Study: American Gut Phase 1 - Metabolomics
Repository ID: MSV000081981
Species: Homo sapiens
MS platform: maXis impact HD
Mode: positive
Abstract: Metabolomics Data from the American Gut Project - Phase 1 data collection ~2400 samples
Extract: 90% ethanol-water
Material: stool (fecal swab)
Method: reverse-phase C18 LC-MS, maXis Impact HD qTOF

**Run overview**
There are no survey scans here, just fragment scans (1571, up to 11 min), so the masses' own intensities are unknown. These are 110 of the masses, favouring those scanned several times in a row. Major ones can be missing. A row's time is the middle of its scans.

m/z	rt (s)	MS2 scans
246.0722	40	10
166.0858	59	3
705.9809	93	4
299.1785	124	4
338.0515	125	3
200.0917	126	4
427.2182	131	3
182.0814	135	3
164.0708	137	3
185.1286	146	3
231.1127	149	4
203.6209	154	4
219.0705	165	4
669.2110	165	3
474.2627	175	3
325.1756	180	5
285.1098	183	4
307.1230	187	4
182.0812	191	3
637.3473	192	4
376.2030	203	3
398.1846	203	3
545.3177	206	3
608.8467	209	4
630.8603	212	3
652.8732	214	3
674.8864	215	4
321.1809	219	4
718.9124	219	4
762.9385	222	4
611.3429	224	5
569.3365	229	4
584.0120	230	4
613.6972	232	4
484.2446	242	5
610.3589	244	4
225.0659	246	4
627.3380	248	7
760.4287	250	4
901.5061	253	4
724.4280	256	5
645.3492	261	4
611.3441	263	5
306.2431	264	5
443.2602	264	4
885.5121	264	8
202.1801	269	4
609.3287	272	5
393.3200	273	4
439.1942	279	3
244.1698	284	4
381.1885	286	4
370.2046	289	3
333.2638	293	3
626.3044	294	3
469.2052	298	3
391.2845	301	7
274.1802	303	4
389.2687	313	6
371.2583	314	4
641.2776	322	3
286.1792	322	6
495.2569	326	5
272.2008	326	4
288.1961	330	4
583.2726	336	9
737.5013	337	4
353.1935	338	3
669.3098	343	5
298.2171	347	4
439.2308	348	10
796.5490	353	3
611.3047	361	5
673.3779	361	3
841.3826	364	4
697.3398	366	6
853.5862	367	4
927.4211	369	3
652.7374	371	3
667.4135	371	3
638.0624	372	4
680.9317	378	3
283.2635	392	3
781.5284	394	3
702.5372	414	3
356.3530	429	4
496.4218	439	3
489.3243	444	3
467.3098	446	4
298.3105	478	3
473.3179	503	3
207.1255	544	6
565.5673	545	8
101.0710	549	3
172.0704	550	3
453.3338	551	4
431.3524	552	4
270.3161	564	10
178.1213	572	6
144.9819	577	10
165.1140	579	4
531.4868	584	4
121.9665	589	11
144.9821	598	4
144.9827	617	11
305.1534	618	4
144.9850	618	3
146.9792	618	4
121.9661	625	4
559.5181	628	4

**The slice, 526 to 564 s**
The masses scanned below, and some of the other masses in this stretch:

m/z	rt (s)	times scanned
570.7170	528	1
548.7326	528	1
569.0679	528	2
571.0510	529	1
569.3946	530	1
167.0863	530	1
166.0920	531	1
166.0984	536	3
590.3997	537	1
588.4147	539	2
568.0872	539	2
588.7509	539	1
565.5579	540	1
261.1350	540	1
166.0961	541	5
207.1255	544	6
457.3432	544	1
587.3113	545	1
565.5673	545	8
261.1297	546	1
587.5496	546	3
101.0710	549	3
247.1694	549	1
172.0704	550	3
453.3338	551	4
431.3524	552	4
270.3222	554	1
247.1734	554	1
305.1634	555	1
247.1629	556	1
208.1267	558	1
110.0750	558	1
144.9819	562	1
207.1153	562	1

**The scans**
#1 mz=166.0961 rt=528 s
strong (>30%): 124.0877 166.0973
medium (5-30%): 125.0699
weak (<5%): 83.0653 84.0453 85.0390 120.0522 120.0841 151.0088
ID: Ion C8H12N3O+, likely [M+H]+ of C8H11N3O; structure open.

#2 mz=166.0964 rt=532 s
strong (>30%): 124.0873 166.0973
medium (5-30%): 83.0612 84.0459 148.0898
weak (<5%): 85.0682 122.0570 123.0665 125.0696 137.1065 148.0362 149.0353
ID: Ion C8H12N3O+, likely [M+H]+ of C8H11N3O; structure open. Confidence 0.90. Class: Organonitrogen compounds. A better scan would help confirm this.
Peak formulas, by exact mass: 124.0873 C6H10N3+ (C2H2O lost) | 166.0973 C8H12N3O+ precursor

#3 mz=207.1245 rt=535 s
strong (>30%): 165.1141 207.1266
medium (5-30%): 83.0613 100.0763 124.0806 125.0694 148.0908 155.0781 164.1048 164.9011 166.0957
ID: Precursor loses C2H2O to 165.1141. Fragments with one fitting formula: 100.0763 C5H10NO+. Ranked ion formulas (unconfirmed): C10H15N4O+ 0.13. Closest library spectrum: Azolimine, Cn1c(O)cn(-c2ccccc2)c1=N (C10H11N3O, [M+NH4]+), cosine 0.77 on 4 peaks; too weak to name it.

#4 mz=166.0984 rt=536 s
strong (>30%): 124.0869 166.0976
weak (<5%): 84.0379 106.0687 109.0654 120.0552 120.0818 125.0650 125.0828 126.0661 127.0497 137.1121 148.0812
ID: Ion C8H12N3O+, likely [M+H]+ of C8H11N3O; structure open. Confidence 0.80.
Chance of each structure for C8H11N3O [M+H]+: N-(2,4-diaminophenyl)acetamide, CC(=O)Nc1ccc(N)cc1N: 0.06 | CC(=O)Nc1ccc(C)c(N)n1 (in silico): 0.05 | CC(=O)Nc1nc(N)ccc1C (in silico): 0.04 | CC(=O)Nc1cc(C)cc(N)n1 (in silico): 0.04 | none of these: 0.81
Peak formulas, by exact mass: 124.0869 C6H10N3+ (C2H2O lost) | 126.0661 C5H8N3O+ (C3H4 lost) | 166.0976 C8H12N3O+ precursor

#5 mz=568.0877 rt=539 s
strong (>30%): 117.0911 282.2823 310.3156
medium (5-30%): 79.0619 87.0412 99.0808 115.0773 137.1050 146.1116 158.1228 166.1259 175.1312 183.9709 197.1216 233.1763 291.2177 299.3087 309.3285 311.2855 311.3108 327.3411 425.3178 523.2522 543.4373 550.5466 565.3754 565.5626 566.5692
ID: Fragments with one fitting formula: 117.0911 C6H13O2+, 99.0808 C6H11O+. Formula: undetermined. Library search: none.

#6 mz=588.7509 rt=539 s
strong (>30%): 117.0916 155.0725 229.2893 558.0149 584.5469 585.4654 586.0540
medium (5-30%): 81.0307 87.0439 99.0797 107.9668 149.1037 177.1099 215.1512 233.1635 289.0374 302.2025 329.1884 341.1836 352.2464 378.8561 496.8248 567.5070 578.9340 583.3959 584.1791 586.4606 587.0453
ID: Fragments with one fitting formula: 117.0916 C6H13O2+, 87.0439 C4H7O2+. Formula: undetermined. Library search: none.

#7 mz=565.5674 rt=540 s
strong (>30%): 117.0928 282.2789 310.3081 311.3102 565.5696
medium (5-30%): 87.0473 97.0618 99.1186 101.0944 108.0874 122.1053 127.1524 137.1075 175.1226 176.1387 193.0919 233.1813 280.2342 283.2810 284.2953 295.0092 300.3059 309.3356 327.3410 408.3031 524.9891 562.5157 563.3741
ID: Tentative composition C36H73N2O2+. A better scan would help confirm this.

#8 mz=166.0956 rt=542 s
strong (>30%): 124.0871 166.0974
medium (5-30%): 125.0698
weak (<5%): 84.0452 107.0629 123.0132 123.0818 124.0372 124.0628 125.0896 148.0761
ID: Ion C8H12N3O+, likely [M+H]+ of C8H11N3O; structure open. Confidence 0.88.
Chance of each structure for C8H11N3O [M+H]+: CC(=O)Nc1ccc(C)c(N)n1 (in silico): 0.08 | CC(=O)Nc1cc(C)cc(N)n1 (in silico): 0.04 | CC(=O)Nc1nc(N)ccc1C (in silico): 0.03 | none of these: 0.85
Peak formulas, by exact mass: 84.0452 C4H6NO+ (C4H6N2 lost) | 124.0871 C6H10N3+ (C2H2O lost) | 125.0698 C6H9N2O+ (C2H3N lost) | 166.0974 C8H12N3O+ precursor

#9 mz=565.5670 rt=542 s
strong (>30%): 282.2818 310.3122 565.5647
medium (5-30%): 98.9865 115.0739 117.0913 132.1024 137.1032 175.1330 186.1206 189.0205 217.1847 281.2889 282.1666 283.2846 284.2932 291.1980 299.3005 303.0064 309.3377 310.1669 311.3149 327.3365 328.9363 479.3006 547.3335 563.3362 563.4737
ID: Tentative composition C36H73N2O2+.

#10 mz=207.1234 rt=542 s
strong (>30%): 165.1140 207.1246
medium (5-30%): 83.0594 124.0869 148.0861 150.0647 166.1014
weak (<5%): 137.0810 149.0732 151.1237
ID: Ion C10H15N4O+, likely [M+H]+ of C10H14N4O; structure open. Confidence 0.79.
Peak formulas, by exact mass: 83.0594 C4H7N2+ | 124.0869 C6H10N3+ (C4H5NO lost) | 137.0810 C6H9N4+ (C4H6O lost) | 148.0861 C8H10N3+ (C2H5NO lost) | 165.1140 C8H13N4+ (C2H2O lost) | 207.1246 C10H15N4O+ precursor

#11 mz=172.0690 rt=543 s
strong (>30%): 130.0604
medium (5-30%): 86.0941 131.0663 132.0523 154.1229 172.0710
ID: Ion C6H10N3O3+, likely [M+H]+ of C6H9N3O3; structure open. Confidence 0.80.
Peak formulas, by exact mass: 130.0604 C4H8N3O2+ (C2H2O lost) | 172.0710 C6H10N3O3+ precursor

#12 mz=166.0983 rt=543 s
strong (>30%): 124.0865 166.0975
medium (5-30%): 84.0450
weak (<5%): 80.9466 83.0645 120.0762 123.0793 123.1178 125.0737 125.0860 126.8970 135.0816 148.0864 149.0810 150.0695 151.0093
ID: Precursor loses C2H2O to 124.0865. Fragments with one fitting formula: 148.0864 C8H10N3+, 124.0865 C6H10N3+, 84.0450 C4H6NO+. Often a marker: 84.0450 (glutamate or glutamine fragment); isomers are possible. Ranked ion formulas (unconfirmed): C8H12N3O+ 0.47. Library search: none.

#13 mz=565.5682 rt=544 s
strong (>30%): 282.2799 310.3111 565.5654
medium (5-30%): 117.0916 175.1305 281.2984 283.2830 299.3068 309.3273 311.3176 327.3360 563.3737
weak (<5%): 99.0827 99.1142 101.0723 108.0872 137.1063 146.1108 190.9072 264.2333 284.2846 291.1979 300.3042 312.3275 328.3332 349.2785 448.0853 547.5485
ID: Likely N-[2-(hexadecanoylamino)ethyl]octadecanamide, CCCCCCCCCCCCCCCCCC(=O)NCCNC(=O)CCCCCCCCCCCCCCC or a close isomer (C36H72N2O2, [M+H]+). Confidence 0.70.
Peak formulas, by exact mass: 117.0916 C6H13O2+ | 137.1063 C8H13N2+ | 282.2799 C18H36NO+ | 299.3068 C18H39N2O+ | 309.3273 C20H41N2+ | 310.3111 C20H40NO+ | 327.3360 C20H43N2O+ | 565.5654 C36H73N2O2+ precursor

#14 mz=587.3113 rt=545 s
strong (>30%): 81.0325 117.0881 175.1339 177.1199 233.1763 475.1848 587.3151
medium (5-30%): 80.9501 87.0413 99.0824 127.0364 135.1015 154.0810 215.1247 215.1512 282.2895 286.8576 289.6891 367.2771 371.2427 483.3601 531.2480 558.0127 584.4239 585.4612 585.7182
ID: Precursor loses C4H8 to 531.2480. Fragments with one fitting formula: 135.1015 C6H15O3+. Formula: undetermined. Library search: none.

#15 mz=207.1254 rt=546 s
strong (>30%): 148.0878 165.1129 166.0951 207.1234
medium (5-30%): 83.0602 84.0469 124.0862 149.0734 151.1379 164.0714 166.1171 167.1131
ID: Tentative composition C10H15N4O+. A better scan would help confirm this.

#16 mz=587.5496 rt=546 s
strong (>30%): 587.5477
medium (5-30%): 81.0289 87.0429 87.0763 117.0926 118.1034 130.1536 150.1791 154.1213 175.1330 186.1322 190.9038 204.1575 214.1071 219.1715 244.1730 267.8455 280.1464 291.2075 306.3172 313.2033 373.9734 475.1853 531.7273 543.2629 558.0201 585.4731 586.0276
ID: Appears at about the same time as scan 13, and the two masses fit one molecule, C36H72N2O2, as [M+H]+ there and [M+Na]+ here. The ion is then C36H72N2NaO2+.

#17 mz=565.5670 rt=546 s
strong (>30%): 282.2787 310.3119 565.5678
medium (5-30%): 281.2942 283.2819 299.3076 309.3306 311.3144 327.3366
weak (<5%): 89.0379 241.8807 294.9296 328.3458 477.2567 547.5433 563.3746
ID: Ion formula C36H73N2O2+; adduct and structure open. A better scan would help confirm this.

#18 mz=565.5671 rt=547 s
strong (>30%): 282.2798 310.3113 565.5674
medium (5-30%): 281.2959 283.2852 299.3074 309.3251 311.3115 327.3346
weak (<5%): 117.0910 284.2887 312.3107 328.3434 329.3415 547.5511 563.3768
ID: Likely N-[2-(hexadecanoylamino)ethyl]octadecanamide, CCCCCCCCCCCCCCCCCC(=O)NCCNC(=O)CCCCCCCCCCCCCCC or a close isomer (C36H72N2O2, [M+H]+). Confidence 0.73. Class: Fatty Acyls.
Peak formulas, by exact mass: 281.2959 C18H37N2+ | 282.2798 C18H36NO+ | 309.3251 C20H41N2+ | 310.3113 C20H40NO+ | 327.3346 C20H43N2O+ | 565.5674 C36H73N2O2+ precursor

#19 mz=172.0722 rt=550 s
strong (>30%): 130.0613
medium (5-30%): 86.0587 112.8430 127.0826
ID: Ion C6H10N3O3+, likely [M+H]+ of C6H9N3O3; structure open. Confidence 0.90.
Peak formulas, by exact mass: 130.0613 C4H8N3O2+ (C2H2O lost)

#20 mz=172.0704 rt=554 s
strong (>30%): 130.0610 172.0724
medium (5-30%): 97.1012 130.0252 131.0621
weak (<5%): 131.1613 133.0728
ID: Ion C6H10N3O3+, likely [M+H]+ of C6H9N3O3; structure open. Confidence 0.82.
Peak formulas, by exact mass: 130.0252 C3H4N3O3+ (C3H6 lost) | 130.0610 C4H8N3O2+ (C2H2O lost) | 172.0724 C6H10N3O3+ precursor

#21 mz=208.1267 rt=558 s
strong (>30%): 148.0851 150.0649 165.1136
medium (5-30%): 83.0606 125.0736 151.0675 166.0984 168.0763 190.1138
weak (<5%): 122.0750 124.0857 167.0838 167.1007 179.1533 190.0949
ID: Tentative composition C10H15N4O+. The selected precursor is its M+1 isotope peak. Confidence 0.68.

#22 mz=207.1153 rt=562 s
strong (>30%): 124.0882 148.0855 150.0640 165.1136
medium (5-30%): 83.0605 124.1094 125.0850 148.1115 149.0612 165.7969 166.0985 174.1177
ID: Formula: undetermined. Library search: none.

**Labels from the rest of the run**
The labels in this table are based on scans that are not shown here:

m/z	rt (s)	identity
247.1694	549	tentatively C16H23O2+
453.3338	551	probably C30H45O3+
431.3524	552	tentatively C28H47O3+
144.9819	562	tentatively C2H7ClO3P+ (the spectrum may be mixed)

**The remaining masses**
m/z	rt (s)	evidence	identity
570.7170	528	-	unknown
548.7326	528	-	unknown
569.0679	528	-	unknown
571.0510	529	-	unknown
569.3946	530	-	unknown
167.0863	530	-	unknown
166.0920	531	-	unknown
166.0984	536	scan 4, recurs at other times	probably C8H11N3O [M+H]+ (perhaps background, or a peak's tail)
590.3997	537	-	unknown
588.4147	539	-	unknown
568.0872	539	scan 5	unknown
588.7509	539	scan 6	unknown
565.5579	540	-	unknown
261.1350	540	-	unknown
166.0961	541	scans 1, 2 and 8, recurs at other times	probably C8H11N3O [M+H]+ (perhaps background, or a peak's tail)
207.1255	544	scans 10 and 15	probably C10H14N4O [M+H]+
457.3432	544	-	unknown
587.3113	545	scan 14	unknown
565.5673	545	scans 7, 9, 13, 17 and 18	likely N-[2-(hexadecanoylamino)ethyl]octadecanamide or an isomer, C36H72N2O2 [M+H]+, usually a lab contaminant
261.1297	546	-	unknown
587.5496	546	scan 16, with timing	probably [M+Na]+ of the molecule that gives 565.5673 (likely N-[2-(hexadecanoylamino)ethyl]octadecanamide or an isomer), usually a lab contaminant
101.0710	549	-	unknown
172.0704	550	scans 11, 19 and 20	probably C6H9N3O3 [M+H]+
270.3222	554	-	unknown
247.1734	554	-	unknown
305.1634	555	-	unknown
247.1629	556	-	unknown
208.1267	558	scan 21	perhaps an isotope peak of C10H15N4O+
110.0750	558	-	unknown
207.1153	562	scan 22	unknown

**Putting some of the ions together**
- At 545 s, 2 masses probably come from one molecule, likely N-[2-(hexadecanoylamino)ethyl]octadecanamide or an isomer (C36H72N2O2), usually a lab contaminant: 565.5673 [M+H]+ and 587.5496 [M+Na]+.